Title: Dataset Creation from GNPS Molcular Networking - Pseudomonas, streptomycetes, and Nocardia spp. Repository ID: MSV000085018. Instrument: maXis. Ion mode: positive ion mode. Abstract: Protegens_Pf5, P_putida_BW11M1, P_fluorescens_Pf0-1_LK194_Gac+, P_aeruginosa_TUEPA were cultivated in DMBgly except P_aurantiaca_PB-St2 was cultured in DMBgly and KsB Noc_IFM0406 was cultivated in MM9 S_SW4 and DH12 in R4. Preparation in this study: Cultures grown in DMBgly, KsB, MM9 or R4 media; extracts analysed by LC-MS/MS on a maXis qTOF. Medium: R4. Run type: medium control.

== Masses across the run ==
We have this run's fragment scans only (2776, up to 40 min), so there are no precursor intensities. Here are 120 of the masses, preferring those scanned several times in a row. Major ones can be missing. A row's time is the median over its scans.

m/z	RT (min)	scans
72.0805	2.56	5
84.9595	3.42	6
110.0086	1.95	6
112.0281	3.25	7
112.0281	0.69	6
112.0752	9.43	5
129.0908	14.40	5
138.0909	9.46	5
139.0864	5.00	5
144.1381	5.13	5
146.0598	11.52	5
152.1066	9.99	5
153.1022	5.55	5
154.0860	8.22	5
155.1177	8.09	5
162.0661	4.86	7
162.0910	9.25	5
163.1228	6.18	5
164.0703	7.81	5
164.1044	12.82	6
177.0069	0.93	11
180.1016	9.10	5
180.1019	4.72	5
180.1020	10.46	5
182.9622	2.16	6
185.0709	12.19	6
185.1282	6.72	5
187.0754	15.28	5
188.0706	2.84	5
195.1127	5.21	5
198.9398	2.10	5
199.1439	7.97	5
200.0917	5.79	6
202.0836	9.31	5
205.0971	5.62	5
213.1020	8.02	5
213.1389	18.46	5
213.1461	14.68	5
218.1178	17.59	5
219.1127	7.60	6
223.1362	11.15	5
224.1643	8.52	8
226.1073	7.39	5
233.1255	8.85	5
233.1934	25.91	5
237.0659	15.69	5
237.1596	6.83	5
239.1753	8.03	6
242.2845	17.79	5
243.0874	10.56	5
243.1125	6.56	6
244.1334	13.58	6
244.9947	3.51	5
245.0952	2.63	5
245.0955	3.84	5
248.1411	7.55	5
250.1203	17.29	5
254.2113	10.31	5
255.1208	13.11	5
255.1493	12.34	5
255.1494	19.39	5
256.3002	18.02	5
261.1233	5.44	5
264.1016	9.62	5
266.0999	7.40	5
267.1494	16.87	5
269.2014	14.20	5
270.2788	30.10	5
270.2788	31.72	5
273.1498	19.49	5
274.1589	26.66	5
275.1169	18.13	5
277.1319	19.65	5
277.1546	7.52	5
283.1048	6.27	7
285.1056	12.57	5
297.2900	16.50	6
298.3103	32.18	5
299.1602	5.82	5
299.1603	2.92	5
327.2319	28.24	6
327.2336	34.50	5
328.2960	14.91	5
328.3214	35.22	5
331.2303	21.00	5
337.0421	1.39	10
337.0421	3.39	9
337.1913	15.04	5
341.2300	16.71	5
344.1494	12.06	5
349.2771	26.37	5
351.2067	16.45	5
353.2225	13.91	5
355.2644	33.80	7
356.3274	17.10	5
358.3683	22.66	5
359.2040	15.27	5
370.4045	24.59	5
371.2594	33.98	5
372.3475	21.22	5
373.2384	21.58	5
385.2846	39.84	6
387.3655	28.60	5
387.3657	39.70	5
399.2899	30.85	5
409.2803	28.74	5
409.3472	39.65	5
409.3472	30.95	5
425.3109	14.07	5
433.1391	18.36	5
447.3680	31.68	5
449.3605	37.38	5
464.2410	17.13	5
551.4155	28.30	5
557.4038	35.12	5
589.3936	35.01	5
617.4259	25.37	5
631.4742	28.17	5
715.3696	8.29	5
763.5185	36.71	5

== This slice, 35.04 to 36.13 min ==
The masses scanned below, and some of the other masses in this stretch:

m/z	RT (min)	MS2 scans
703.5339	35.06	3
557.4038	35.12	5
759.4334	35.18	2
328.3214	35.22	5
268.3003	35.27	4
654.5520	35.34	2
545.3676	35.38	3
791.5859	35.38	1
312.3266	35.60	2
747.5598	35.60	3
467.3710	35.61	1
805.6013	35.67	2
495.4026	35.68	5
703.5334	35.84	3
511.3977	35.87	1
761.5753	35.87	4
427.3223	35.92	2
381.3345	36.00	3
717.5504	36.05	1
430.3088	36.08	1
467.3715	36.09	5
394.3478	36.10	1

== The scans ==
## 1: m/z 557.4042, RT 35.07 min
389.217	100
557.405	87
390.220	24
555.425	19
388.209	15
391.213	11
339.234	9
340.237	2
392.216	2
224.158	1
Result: Tentative composition C30H62NaO3S2+. (p = 0.57).
Peaks:
- m/z 557.405 C30H62NaO3S2+ precursor
- m/z 389.217 C18H38NaO3S2+
- m/z 339.234 C18H36NaO2S+
Candidates for C30H62O3S2 [M+Na]+, with the chance of each:
- CCCCCCCCCCCCSCCOCCOCCS(=O)CCCCCCCCCCCC (in silico), p=0.13
- other, p=0.87

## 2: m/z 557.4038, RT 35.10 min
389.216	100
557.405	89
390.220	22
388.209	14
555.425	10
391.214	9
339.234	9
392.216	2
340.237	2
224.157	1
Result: Tentative composition C30H62NaO3S2+. (p = 0.57).
Peaks:
- m/z 557.405 C30H62NaO3S2+ precursor
- m/z 389.216 C18H38NaO3S2+
- m/z 339.234 C18H36NaO2S+
Candidates for C30H62O3S2 [M+Na]+, with the chance of each:
- CCCCCCCCCCCCSCCOCCOCCS(=O)CCCCCCCCCCCC (in silico), p=0.13
- other, p=0.87

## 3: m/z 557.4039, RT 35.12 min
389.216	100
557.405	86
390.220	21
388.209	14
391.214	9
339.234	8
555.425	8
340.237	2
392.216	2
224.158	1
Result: Tentative composition C30H62NaO3S2+. (p = 0.57).
Peaks:
- m/z 557.405 C30H62NaO3S2+ precursor
- m/z 389.216 C18H38NaO3S2+
- m/z 339.234 C18H36NaO2S+
Candidates for C30H62O3S2 [M+Na]+, with the chance of each:
- CCCCCCCCCCCCSCCOCCOCCS(=O)CCCCCCCCCCCC (in silico), p=0.13
- other, p=0.87

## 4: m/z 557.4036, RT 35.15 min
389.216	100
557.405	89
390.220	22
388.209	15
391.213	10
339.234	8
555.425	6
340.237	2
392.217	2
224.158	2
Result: Tentative composition C30H62NaO3S2+. (p = 0.57).
Peaks:
- m/z 557.405 C30H62NaO3S2+ precursor
- m/z 389.216 C18H38NaO3S2+
- m/z 339.234 C18H36NaO2S+
Candidates for C30H62O3S2 [M+Na]+, with the chance of each:
- CCCCCCCCCCCCSCCOCCOCCS(=O)CCCCCCCCCCCC (in silico), p=0.13
- other, p=0.87

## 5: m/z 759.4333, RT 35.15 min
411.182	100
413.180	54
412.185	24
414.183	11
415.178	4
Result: Tentative formulas, best first: C42H63O12+ 0.11.

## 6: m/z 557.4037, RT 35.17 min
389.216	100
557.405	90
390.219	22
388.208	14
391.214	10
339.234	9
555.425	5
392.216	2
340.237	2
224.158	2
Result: Tentative composition C30H62NaO3S2+. (p = 0.57).
Peaks:
- m/z 557.405 C30H62NaO3S2+ precursor
- m/z 389.216 C18H38NaO3S2+
- m/z 339.234 C18H36NaO2S+
Candidates for C30H62O3S2 [M+Na]+, with the chance of each:
- CCCCCCCCCCCCSCCOCCOCCS(=O)CCCCCCCCCCCC (in silico), p=0.13
- other, p=0.87

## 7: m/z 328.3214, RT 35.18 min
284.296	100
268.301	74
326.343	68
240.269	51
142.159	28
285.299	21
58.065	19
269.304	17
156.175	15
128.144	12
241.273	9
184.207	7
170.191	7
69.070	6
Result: Ion C20H42NO2+, likely [M+H]+ of C20H41NO2; structure open. (p = 0.76).
Peaks:
- m/z 284.296 C18H38NO+ (loss of C2H4O)
- m/z 268.301 C18H38N+ (loss of C2H4O2)
- m/z 240.269 C16H34N+ (loss of C4H8O2)
- m/z 184.207 C12H26N+
- m/z 170.191 C11H24N+
- m/z 156.175 C10H22N+
- m/z 142.159 C9H20N+
- m/z 128.144 C8H18N+
- m/z 69.070 C5H9+
- m/z 58.065 C3H8N+

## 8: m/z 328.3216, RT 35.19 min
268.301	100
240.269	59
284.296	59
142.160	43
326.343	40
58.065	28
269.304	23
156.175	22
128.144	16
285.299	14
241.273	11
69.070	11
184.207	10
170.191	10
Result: Ion C20H42NO2+, likely [M+H]+ of C20H41NO2; structure open. (p = 0.77).
Peaks:
- m/z 284.296 C18H38NO+ (loss of C2H4O)
- m/z 268.301 C18H38N+ (loss of C2H4O2)
- m/z 240.269 C16H34N+ (loss of C4H8O2)
- m/z 184.207 C12H26N+
- m/z 170.191 C11H24N+
- m/z 156.175 C10H22N+
- m/z 142.160 C9H20N+
- m/z 128.144 C8H18N+
- m/z 69.070 C5H9+
- m/z 58.065 C3H8N+

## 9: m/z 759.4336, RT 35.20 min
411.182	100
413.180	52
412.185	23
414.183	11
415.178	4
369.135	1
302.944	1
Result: Tentative formulas, best first: C42H63O12+ 0.11.

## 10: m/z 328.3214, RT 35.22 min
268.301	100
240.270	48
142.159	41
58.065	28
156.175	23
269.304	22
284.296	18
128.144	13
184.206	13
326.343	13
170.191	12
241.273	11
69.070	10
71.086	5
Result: Ion C20H42NO2+, likely [M+H]+ of C20H41NO2; structure open. (p = 0.77).
Peaks:
- m/z 284.296 C18H38NO+ (loss of C2H4O)
- m/z 268.301 C18H38N+ (loss of C2H4O2)
- m/z 240.270 C16H34N+ (loss of C4H8O2)
- m/z 184.206 C12H26N+
- m/z 170.191 C11H24N+
- m/z 156.175 C10H22N+
- m/z 142.159 C9H20N+
- m/z 128.144 C8H18N+
- m/z 71.086 C5H11+
- m/z 69.070 C5H9+
- m/z 58.065 C3H8N+

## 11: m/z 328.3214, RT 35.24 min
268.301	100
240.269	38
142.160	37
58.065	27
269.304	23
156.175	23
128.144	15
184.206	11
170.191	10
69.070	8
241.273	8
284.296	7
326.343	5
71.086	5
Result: Ion C20H42NO2+, likely [M+H]+ of C20H41NO2; structure open. (p = 0.77).
Peaks:
- m/z 284.296 C18H38NO+ (loss of C2H4O)
- m/z 268.301 C18H38N+ (loss of C2H4O2)
- m/z 240.269 C16H34N+ (loss of C4H8O2)
- m/z 184.206 C12H26N+
- m/z 170.191 C11H24N+
- m/z 156.175 C10H22N+
- m/z 142.160 C9H20N+
- m/z 128.144 C8H18N+
- m/z 71.086 C5H11+
- m/z 69.070 C5H9+
- m/z 58.065 C3H8N+

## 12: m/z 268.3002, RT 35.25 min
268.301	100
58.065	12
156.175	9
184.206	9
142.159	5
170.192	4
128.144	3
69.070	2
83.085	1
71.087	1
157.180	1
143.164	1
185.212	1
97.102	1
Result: The ion is C18H38N+. (p = 0.99). Likely class: Organonitrogen compounds.
Peaks:
- m/z 268.301 C18H38N+ precursor
- m/z 184.206 C12H26N+ (loss of C6H12)
- m/z 170.192 C11H24N+ (loss of C7H14)
- m/z 156.175 C10H22N+
- m/z 142.159 C9H20N+
- m/z 128.144 C8H18N+
- m/z 97.102 C7H13+
- m/z 83.085 C6H11+
- m/z 69.070 C5H9+
- m/z 58.065 C3H8N+

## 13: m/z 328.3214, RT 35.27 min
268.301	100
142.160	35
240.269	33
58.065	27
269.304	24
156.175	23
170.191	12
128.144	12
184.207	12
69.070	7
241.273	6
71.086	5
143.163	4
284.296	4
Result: Ion C20H42NO2+, likely [M+H]+ of C20H41NO2; structure open. (p = 0.77).
Peaks:
- m/z 268.301 C18H38N+ (loss of C2H4O2)
- m/z 240.269 C16H34N+ (loss of C4H8O2)
- m/z 184.207 C12H26N+
- m/z 170.191 C11H24N+
- m/z 156.175 C10H22N+
- m/z 142.160 C9H20N+
- m/z 128.144 C8H18N+
- m/z 71.086 C5H11+
- m/z 69.070 C5H9+
- m/z 58.065 C3H8N+

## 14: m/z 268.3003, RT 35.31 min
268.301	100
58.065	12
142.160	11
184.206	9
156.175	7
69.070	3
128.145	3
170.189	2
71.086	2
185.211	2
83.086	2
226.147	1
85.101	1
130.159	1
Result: The ion is C18H38N+. (p = 0.99). Likely class: Organonitrogen compounds.
Peaks:
- m/z 268.301 C18H38N+ precursor
- m/z 184.206 C12H26N+ (loss of C6H12)
- m/z 156.175 C10H22N+
- m/z 142.160 C9H20N+
- m/z 130.159 C8H20N+
- m/z 85.101 C6H13+
- m/z 83.086 C6H11+
- m/z 71.086 C5H11+
- m/z 69.070 C5H9+
- m/z 58.065 C3H8N+

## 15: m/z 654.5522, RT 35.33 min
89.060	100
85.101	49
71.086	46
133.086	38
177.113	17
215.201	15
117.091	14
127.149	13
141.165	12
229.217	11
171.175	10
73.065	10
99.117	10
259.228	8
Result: Ion C35H76NO9+, likely [M+NH4]+ of C35H72O9; structure open. (p = 0.99). Likely class: Organooxygen compounds.
Peaks:
- m/z 259.228 C15H31O3+
- m/z 229.217 C14H29O2+
- m/z 215.201 C13H27O2+
- m/z 171.175 C11H23O+
- m/z 141.165 C10H21+
- m/z 127.149 C9H19+
- m/z 117.091 C6H13O2+
- m/z 99.117 C7H15+
- m/z 85.101 C6H13+
- m/z 73.065 C4H9O+
- m/z 71.086 C5H11+
Candidates for C35H72O9 [M+NH4]+, with the chance of each:
- CCCCCCCCCCOCCOCCOCCOCCOCCOCCOCCOCCOCCCCCCCCC (in silico), p=0.16
- other, p=0.84

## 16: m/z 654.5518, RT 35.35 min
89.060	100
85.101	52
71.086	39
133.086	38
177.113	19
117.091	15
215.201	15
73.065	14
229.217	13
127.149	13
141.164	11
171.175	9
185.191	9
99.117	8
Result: Ion C35H76NO9+, likely [M+NH4]+ of C35H72O9; structure open. (p = 0.99). Likely class: Organooxygen compounds.
Peaks:
- m/z 229.217 C14H29O2+
- m/z 215.201 C13H27O2+
- m/z 185.191 C12H25O+
- m/z 171.175 C11H23O+
- m/z 141.164 C10H21+
- m/z 127.149 C9H19+
- m/z 117.091 C6H13O2+
- m/z 99.117 C7H15+
- m/z 85.101 C6H13+
- m/z 73.065 C4H9O+
- m/z 71.086 C5H11+
Candidates for C35H72O9 [M+NH4]+, with the chance of each:
- CCCCCCCCCCOCCOCCOCCOCCOCCOCCOCCOCCOCCCCCCCCC (in silico), p=0.16
- other, p=0.84

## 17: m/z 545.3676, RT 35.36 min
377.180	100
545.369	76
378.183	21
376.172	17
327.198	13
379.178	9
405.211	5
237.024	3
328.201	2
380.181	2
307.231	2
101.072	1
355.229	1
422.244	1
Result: Tentative composition C28H58NaO4S2+. (p = 0.68).
Peaks:
- m/z 545.369 C28H58NaO4S2+ precursor
- m/z 405.211 C18H38NaO4S2+
- m/z 377.180 C16H34NaO4S2+
- m/z 327.198 C16H32NaO3S+

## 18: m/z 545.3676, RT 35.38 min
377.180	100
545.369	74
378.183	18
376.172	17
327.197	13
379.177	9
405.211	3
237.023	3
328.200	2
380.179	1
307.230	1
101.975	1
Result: Tentative composition C28H58NaO4S2+. (p = 0.68).
Peaks:
- m/z 545.369 C28H58NaO4S2+ precursor
- m/z 377.180 C16H34NaO4S2+
- m/z 327.197 C16H32NaO3S+

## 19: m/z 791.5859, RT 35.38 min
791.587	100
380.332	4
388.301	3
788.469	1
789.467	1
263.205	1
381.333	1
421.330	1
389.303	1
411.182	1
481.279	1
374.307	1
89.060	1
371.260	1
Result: By mass alone: 89.060 C4H9O2+.

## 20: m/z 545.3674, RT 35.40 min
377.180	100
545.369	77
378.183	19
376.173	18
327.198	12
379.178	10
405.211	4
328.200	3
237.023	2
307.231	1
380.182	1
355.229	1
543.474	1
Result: Tentative composition C28H58NaO4S2+. (p = 0.68).
Peaks:
- m/z 545.369 C28H58NaO4S2+ precursor
- m/z 405.211 C18H38NaO4S2+
- m/z 377.180 C16H34NaO4S2+
- m/z 327.198 C16H32NaO3S+

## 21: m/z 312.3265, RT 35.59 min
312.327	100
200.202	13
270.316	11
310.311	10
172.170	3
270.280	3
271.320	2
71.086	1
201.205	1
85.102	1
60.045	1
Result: Ion C20H42NO+, likely [M+H]+ of C20H41NO; structure open. (p = 0.96). Likely class: Carboxylic acids and derivatives.
Peaks:
- m/z 312.327 C20H42NO+ precursor
- m/z 270.316 C18H40N+ (loss of C2H2O)
- m/z 270.280 C17H36NO+ (loss of C3H6)
- m/z 200.202 C12H26NO+
- m/z 172.170 C10H22NO+
- m/z 85.102 C6H13+
- m/z 71.086 C5H11+
- m/z 60.045 C2H6NO+
Candidates for C20H41NO [M+H]+, with the chance of each:
- N-decyl-N-octylacetamide, CCCCCCCCCCN(CCCCCCCC)C(C)=O, p=0.10
- other, p=0.90

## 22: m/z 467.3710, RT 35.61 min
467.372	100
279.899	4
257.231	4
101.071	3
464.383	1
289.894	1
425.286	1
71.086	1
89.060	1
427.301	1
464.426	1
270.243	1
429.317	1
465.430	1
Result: By mass alone: 101.071 C4H9N2O+, 89.060 C4H9O2+, 71.086 C5H11+.

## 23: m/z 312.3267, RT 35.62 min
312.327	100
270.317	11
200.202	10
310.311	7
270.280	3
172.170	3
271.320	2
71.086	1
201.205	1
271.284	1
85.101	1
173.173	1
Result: Ion C20H42NO+, likely [M+H]+ of C20H41NO; structure open. (p = 0.96). Likely class: Carboxylic acids and derivatives.
Peaks:
- m/z 312.327 C20H42NO+ precursor
- m/z 270.317 C18H40N+ (loss of C2H2O)
- m/z 270.280 C17H36NO+ (loss of C3H6)
- m/z 200.202 C12H26NO+
- m/z 172.170 C10H22NO+
- m/z 85.101 C6H13+
- m/z 71.086 C5H11+
Candidates for C20H41NO [M+H]+, with the chance of each:
- N-decyl-N-octylacetamide, CCCCCCCCCCN(CCCCCCCC)C(C)=O, p=0.10
- other, p=0.90

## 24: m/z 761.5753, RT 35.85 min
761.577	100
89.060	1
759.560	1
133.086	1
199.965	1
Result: Tentative composition C40H82NaO11+. A better scan would help confirm this. (p = 0.69).
Candidates for C40H82O11 [M+Na]+, with the chance of each:
- CCCCCCCCCCOCCOCCOCCOCCOCCOCCOCCOCCOCCOCCOCCCCCCCCCC, p=0.08
- CCCCCCCCCCCCCCOCC(C)OCC(C)OCC(C)OCC(C)OCC(C)OCC(C)OCCOCCOCCOCCO, p=0.04
- other, p=0.88

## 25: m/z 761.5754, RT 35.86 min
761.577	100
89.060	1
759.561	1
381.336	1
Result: Tentative composition C40H82NaO11+. A better scan would help confirm this. (p = 0.69).
Candidates for C40H82O11 [M+Na]+, with the chance of each:
- CCCCCCCCCCOCCOCCOCCOCCOCCOCCOCCOCCOCCOCCOCCCCCCCCCC, p=0.08
- CCCCCCCCCCCCCCOCC(C)OCC(C)OCC(C)OCC(C)OCC(C)OCC(C)OCCOCCOCCOCCO, p=0.04
- other, p=0.88

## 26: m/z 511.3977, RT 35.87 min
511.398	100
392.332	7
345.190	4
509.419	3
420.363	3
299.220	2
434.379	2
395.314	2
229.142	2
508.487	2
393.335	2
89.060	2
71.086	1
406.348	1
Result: By mass alone: 89.060 C4H9O2+, 71.086 C5H11+.

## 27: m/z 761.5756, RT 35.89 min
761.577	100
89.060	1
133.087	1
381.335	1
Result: Tentative composition C40H82NaO11+. A better scan would help confirm this. (p = 0.69).
Peaks:
- m/z 761.577 C40H82NaO11+ precursor
- m/z 381.335 C22H46NaO3+
Candidates for C40H82O11 [M+Na]+, with the chance of each:
- CCCCCCCCCCOCCOCCOCCOCCOCCOCCOCCOCCOCCOCCOCCCCCCCCCC, p=0.08
- CCCCCCCCCCCCCCOCC(C)OCC(C)OCC(C)OCC(C)OCC(C)OCC(C)OCCOCCOCCOCCO, p=0.04
- other, p=0.88

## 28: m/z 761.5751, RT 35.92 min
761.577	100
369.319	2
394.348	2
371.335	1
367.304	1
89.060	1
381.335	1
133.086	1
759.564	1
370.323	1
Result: Tentative composition C40H82NaO11+. A better scan would help confirm this.

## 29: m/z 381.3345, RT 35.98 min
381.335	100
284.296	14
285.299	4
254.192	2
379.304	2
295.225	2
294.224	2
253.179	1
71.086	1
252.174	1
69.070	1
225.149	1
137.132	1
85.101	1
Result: By mass alone: 85.101 C6H13+, 71.086 C5H11+, 69.070 C5H9+.

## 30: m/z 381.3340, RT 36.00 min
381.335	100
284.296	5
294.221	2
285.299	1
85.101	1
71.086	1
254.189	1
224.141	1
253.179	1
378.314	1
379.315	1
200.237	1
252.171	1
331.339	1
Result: By mass alone: 85.101 C6H13+, 71.086 C5H11+.

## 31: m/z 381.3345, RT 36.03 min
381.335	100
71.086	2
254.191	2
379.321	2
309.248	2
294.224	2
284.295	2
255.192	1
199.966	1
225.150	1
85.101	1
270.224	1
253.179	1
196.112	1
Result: By mass alone: 85.101 C6H13+, 71.086 C5H11+.

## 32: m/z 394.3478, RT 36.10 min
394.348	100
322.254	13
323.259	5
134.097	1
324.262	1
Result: Tentatively DODPA, CC(C)(C)CC(C)(C)c1ccc(Nc2ccc(C(C)(C)CC(C)(C)C)cc2)cc1 (C28H43N, [M+H]+). (p = 0.64). Likely class: Benzene and substituted derivatives.
Peaks:
- m/z 394.348 C28H44N+ precursor
- m/z 322.254 C23H32N+ (loss of C5H12)
- m/z 134.097 C9H12N+
Candidates for C28H43N [M+H]+, with the chance of each:
- DODPA, CC(C)(C)CC(C)(C)c1ccc(Nc2ccc(C(C)(C)CC(C)(C)C)cc2)cc1, p=0.64
- CCCCCC(C)(C)c1ccc(Nc2ccc(C(C)(C)CCCCC)cc2)cc1, p=0.12
- CCC(C)(C)C(C)(C)c1ccc(Nc2ccc(C(C)(C)C(C)(C)CC)cc2)cc1, p=0.04
- other, p=0.20

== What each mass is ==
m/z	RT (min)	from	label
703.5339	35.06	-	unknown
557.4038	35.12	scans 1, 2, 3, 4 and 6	tentatively C30H62NaO3S2+
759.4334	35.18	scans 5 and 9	unknown
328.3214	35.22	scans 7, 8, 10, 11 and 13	probably C20H41NO2 [M+H]+
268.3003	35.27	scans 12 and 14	C18H38N+
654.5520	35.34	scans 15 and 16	probably C35H72O9 [M+NH4]+
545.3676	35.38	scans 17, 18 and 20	tentatively C28H58NaO4S2+
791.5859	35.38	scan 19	unknown
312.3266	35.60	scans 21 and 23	probably C20H41NO [M+H]+
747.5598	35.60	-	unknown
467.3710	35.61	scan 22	unknown
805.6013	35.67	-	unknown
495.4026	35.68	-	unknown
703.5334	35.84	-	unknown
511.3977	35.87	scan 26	unknown
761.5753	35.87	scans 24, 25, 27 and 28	tentatively C40H82NaO11+
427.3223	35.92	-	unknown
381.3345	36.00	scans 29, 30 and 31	unknown
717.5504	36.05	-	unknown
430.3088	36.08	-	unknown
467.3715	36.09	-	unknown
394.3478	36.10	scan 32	tentatively DODPA, C28H43N [M+H]+, usually a lab contaminant